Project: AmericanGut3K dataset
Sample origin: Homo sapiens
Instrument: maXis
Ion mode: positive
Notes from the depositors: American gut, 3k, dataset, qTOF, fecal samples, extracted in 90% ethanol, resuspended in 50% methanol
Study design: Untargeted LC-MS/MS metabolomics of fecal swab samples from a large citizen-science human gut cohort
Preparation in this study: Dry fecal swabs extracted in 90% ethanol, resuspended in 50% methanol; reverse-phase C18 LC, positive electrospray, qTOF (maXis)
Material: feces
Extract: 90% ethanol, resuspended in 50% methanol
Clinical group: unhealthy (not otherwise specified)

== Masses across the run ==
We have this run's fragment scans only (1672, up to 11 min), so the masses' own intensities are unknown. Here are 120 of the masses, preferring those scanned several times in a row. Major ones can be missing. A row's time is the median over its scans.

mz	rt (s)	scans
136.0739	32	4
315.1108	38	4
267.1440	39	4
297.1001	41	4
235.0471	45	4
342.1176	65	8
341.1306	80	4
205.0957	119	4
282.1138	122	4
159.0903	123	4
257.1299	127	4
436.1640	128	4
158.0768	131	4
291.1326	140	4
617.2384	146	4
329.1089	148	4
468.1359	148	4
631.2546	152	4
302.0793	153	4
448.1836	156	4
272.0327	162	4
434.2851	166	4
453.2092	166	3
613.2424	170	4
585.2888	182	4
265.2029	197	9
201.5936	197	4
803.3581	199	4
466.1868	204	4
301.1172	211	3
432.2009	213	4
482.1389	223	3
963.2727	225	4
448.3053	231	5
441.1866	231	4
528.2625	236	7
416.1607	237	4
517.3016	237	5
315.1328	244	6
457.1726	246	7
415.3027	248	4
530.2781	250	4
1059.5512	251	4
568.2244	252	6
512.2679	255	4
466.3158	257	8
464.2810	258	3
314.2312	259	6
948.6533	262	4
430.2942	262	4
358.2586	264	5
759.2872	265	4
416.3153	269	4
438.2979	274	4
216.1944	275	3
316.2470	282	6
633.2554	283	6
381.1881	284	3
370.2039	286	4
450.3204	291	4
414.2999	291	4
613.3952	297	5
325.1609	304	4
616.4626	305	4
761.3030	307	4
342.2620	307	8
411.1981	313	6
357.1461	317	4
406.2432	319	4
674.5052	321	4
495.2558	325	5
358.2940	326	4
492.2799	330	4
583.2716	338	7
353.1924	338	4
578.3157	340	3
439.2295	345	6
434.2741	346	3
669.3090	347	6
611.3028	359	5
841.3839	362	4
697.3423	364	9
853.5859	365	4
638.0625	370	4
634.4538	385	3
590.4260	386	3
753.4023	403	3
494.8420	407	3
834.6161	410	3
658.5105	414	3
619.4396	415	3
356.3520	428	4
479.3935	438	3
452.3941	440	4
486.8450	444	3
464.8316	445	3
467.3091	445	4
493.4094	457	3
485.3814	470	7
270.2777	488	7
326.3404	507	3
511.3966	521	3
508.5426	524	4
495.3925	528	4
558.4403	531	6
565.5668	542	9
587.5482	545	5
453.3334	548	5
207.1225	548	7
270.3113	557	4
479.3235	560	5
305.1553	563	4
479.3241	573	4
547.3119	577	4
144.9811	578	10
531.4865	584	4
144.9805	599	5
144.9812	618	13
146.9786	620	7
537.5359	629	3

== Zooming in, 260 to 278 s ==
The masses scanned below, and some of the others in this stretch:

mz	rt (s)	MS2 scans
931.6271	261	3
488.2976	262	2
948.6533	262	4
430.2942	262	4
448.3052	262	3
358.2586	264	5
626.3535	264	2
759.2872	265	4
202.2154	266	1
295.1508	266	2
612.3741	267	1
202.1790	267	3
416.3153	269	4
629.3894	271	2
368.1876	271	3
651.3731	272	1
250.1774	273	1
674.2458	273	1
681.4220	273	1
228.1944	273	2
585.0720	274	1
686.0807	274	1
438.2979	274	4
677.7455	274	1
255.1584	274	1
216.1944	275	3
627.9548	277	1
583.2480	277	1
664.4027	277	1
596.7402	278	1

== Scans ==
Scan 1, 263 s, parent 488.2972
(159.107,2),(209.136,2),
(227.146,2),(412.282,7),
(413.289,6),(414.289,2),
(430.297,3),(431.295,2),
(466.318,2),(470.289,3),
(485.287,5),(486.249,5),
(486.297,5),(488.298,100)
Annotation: [M+Na]+ of C26H43NO6; a weak lead is glycocholic acid, CC(CCC(=O)NCC(=O)O)C1CCC2C3C(O)CC4CC(O)CCC4(C)C3CC(O)C12C or something close to it.

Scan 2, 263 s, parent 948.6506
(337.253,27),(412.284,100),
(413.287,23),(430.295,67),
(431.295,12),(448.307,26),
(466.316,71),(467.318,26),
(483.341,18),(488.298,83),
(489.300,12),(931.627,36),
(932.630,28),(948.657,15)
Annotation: Appears at about the same time as scan 1, and the two masses fit one molecule, C26H43NO6, as [M+Na]+ there and [2M+NH4]+ here. [2M+NH4]+ of C26H43NO6; a weak lead is glycocholic acid, CC(CCC(=O)NCC(=O)O)C1CCC2C3C(O)CC4CC(O)CCC4(C)C3CC(O)C12C or something close to it. This ion alone may not settle the call. Estimated probability 0.51.
Annotated peaks:
948.657 C52H90N3O12+ precursor
932.630 C52H88N2O12+•
931.627 C52H87N2O12+
483.341 C26H47N2O6+
466.316 C26H44NO6+
448.307 C26H42NO5+
431.295 C30H39O2+
430.295 C26H40NO4+
412.284 C26H38NO3+
337.253 C24H33O+

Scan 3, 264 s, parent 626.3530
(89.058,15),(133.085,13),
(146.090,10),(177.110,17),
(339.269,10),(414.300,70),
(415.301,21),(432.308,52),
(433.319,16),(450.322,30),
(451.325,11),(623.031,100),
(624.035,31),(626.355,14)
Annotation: Best ion formula, uncertain: C32H52NO11+.

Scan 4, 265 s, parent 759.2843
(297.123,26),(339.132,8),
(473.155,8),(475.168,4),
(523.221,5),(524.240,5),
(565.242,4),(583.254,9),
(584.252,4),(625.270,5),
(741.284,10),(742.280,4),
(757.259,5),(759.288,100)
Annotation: Best ion formula, uncertain: C39H43N4O12+. A better scan would help confirm this. Estimated probability 0.76.
Annotated peaks:
759.288 C39H43N4O12+ precursor
742.280 C39H42N4O11+•
583.254 C33H35N4O6+
473.155 C23H25N2O9+
339.132 C19H19N2O4+
297.123 C17H17N2O3+

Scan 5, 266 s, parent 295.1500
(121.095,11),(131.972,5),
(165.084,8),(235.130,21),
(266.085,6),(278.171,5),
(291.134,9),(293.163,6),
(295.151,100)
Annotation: Best ion formula, uncertain: C14H24NaO5+. A better scan would help confirm this.

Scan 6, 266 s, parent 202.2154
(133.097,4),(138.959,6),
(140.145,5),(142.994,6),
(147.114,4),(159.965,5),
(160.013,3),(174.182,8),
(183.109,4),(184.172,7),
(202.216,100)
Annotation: Composition C12H28NO+; not identified further. A better scan would help confirm this.

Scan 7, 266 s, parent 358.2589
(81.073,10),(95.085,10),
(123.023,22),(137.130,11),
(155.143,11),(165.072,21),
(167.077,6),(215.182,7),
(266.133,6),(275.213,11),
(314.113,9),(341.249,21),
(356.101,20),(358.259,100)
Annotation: Best ion formula, uncertain: C19H36NO5+. A better scan would help confirm this.

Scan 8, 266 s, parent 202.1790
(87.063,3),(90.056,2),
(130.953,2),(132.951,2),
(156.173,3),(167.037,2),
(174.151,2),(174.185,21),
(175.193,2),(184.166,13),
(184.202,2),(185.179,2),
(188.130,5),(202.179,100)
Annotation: Composition C11H24NO2+; not identified further. A better scan would help confirm this.

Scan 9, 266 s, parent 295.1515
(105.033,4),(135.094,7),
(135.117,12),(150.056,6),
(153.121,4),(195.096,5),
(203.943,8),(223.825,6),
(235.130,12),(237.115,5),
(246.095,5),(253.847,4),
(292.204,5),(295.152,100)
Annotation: Best ion formula, uncertain: C14H24NaO5+. A better scan would help confirm this.

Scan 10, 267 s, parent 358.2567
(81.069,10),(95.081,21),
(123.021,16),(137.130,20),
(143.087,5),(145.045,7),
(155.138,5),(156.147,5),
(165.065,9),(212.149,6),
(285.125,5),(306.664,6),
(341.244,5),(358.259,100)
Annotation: Small ions: 81.069 C6H9+.

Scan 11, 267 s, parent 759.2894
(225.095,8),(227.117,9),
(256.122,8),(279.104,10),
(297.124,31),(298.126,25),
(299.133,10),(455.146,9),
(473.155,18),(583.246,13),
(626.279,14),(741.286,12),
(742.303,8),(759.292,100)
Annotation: Formula candidates: C42H44N2NaO10+ 0.22.

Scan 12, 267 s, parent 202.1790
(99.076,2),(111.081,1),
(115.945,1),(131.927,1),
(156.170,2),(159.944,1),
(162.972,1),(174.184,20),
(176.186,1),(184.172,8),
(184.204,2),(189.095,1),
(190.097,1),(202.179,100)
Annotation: Likely formula C11H23NO2 ([M+H]+, ion C11H24NO2+). A better scan would help confirm this. Estimated probability 0.87.
Annotated peaks:
202.179 C11H24NO2+ precursor
174.184 C10H24NO+
111.081 C7H11O+

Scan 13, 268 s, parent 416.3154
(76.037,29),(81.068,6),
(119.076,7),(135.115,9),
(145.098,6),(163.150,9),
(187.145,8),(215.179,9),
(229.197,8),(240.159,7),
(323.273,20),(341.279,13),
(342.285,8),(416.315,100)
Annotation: Composition C26H42NO3+; not identified further. A better scan would help confirm this.

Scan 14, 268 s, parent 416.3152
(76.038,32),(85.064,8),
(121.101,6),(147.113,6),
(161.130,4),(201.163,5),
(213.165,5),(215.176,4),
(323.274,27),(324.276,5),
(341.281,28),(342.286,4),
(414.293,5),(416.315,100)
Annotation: Composition C26H42NO3+; not identified further. A better scan would help confirm this. Estimated probability 0.97.
Annotated peaks:
416.315 C26H42NO3+ precursor
341.281 C24H37O+
323.274 C24H35+
201.163 C15H21+
121.101 C9H13+
85.064 C5H9O+

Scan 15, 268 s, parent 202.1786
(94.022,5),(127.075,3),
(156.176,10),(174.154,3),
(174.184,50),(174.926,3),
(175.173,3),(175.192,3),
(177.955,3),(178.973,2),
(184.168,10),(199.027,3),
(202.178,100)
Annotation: Neutral losses: H2O to 184.168, CO to 174.184. Small ions: 174.184 C10H24NO+.

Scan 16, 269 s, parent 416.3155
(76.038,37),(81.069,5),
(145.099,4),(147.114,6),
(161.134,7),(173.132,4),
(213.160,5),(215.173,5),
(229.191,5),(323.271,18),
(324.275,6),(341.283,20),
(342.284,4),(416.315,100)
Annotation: Composition C26H42NO3+; not identified further. A better scan would help confirm this.

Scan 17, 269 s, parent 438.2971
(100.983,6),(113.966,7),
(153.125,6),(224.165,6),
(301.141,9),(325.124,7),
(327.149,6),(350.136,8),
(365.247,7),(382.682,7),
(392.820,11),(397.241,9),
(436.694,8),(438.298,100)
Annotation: Best ion formula, uncertain: C26H41NNaO3+. This ion alone may not settle the call.

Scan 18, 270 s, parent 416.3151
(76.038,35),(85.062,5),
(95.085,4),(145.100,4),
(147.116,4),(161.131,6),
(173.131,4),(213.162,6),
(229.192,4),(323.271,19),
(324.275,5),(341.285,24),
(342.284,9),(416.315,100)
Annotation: Tentatively Glycolithocholic acid, CC(CCC(=O)NCC(=O)O)C1CCC2C3CCC4CC(O)CCC4(C)C3CCC12C (C26H43NO4, [M+H-H2O]+). Estimated probability 0.59. Likely class: Steroids and steroid derivatives.
Structure candidates for C26H43NO4 [M+H-H2O]+, most likely first:
Glycolithocholic acid, CC(CCC(=O)NCC(=O)O)C1CCC2C3CCC4CC(O)CCC4(C)C3CCC12C 59%
not listed 41%
Annotated peaks:
416.315 C26H42NO3+ precursor
341.285 C24H37O+
323.271 C24H35+
213.162 C16H21+
147.116 C11H15+
145.100 C11H13+
95.085 C7H11+
76.038 C2H6NO2+

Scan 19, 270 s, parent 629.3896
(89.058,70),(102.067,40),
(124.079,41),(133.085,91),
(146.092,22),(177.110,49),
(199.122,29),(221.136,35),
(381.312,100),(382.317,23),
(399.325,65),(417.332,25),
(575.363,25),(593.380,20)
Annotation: Best ion formula, uncertain: C33H57O11+. This ion alone may not settle the call.

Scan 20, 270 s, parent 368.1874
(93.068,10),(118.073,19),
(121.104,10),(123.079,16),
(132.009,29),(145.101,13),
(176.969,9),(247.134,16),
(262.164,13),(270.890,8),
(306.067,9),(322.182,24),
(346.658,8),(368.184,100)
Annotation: Neutral losses: CH2O2 to 322.182. Small ions: 145.101 C11H13+.

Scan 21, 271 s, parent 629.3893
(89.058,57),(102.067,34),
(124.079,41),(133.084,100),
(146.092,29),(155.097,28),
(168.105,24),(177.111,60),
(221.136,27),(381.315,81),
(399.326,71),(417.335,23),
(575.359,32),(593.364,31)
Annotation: Best ion formula, uncertain: C33H57O11+. This ion alone may not settle the call. Much of the strong signal is not assigned to this ion.

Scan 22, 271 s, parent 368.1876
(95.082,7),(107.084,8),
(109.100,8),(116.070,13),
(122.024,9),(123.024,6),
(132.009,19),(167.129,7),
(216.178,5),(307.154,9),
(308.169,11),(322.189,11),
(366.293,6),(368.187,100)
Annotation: Best ion formula, uncertain: C19H30NO4S+. A better scan would help confirm this.

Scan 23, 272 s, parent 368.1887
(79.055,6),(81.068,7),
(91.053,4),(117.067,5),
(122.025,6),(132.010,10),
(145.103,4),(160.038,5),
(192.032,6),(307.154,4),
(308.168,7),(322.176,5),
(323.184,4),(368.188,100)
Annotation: Best ion formula, uncertain: C19H30NO4S+.

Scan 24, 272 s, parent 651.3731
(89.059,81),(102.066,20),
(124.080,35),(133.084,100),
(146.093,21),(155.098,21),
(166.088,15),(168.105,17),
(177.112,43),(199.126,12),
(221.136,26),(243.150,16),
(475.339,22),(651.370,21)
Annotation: Best ion formula, uncertain: C33H56NaO11+. A better scan would help confirm this. Much of the strong signal is not assigned to this ion.

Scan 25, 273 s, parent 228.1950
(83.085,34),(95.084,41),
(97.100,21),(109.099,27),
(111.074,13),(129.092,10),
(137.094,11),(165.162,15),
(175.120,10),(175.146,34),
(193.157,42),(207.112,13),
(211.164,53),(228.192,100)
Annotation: Neutral losses: H2O + NH3 to 193.157. Small ions: 97.100 C7H13+, 83.085 C6H11+.

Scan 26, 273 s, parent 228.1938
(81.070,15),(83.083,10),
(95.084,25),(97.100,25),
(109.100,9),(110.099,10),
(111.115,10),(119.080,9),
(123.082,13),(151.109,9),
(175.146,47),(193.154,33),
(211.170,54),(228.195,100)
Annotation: Small ions: 109.100 C8H13+, 97.100 C7H13+.

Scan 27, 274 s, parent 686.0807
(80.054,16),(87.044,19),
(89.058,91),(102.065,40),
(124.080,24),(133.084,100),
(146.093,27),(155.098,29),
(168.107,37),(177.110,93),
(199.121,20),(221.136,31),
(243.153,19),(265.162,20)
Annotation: Small ions: 87.044 C4H7O2+.

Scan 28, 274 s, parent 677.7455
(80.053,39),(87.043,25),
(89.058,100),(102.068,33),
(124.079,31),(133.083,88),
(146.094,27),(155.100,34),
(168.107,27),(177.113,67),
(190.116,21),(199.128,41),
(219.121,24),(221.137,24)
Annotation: Small ions: 87.043 C4H7O2+.

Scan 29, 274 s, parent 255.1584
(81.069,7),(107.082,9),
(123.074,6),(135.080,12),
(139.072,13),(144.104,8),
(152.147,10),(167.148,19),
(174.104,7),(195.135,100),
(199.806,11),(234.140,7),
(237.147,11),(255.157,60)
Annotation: Best ion formula, uncertain: C14H23O4+. Much of the strong signal is not assigned to this ion.

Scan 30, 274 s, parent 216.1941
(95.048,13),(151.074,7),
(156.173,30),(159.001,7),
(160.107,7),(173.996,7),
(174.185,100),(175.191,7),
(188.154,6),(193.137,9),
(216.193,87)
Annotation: Neutral losses: C2H4O2 to 156.173. Small ions: 174.185 C10H24NO+.

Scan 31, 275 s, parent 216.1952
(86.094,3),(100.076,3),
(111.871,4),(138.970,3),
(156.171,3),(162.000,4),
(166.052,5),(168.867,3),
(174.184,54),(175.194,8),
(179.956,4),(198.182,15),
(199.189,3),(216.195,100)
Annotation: Composition C12H26NO2+; not identified further. A better scan would help confirm this.

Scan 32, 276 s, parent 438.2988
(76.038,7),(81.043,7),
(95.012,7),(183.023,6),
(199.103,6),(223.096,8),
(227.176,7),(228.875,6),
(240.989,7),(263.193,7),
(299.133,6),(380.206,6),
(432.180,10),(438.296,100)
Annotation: Best ion formula, uncertain: C26H41NNaO3+. This ion alone may not settle the call.

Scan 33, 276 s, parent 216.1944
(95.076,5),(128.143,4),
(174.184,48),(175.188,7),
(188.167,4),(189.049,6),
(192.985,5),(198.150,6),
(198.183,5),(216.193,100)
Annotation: Formula candidates: C12H26NO2+ 0.61. Under C12H26NO2+: assigned product ions: 174.184 C10H24NO+, 128.143 C8H18N+. Neutral losses: H2O to 198.183, C2H2O to 174.184.

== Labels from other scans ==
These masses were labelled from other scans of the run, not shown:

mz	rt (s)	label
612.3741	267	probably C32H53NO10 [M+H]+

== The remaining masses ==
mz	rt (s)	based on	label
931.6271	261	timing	probably [2M+H]+ of the molecule that gives 488.2976 (tentatively glycocholic acid or an isomer)
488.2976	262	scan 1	tentatively glycocholic acid or an isomer, C26H43NO6 [M+Na]+
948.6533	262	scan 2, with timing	probably [2M+NH4]+ of the molecule that gives 488.2976 (tentatively glycocholic acid or an isomer)
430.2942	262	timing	probably [M+H-2H2O]+ of the molecule that gives 488.2976 (tentatively glycocholic acid or an isomer)
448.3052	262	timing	probably [M+H-H2O]+ of the molecule that gives 488.2976 (tentatively glycocholic acid or an isomer)
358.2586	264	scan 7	tentatively C19H36NO5+
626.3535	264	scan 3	tentatively C32H52NO11+
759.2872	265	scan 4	tentatively C39H43N4O12+
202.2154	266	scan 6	probably C12H28NO+
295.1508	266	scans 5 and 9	tentatively C14H24NaO5+
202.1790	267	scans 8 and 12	probably C11H23NO2 [M+H]+
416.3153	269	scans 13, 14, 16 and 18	tentatively Glycolithocholic acid, C26H43NO4 [M+H-H2O]+
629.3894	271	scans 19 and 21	tentatively C33H57O11+
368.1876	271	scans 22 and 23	tentatively C19H30NO4S+
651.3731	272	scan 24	tentatively C33H56NaO11+ (the spectrum may be mixed)
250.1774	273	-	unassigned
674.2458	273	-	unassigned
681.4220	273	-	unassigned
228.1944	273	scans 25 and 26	unassigned
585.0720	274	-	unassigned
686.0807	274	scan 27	unassigned
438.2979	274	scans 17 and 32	tentatively C26H41NNaO3+
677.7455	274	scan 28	unassigned
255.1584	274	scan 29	tentatively C14H23O4+ (the spectrum may be mixed)
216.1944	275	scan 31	probably C12H26NO2+
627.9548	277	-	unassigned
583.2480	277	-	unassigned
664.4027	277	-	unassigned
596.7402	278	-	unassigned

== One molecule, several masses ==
- At 262 s, 5 masses probably come from one molecule, tentatively glycocholic acid or an isomer (C26H43NO6): 488.2976 [M+Na]+, 448.3052 [M+H-H2O]+, 430.2942 [M+H-2H2O]+, 931.6271 [2M+H]+ and 948.6533 [2M+NH4]+.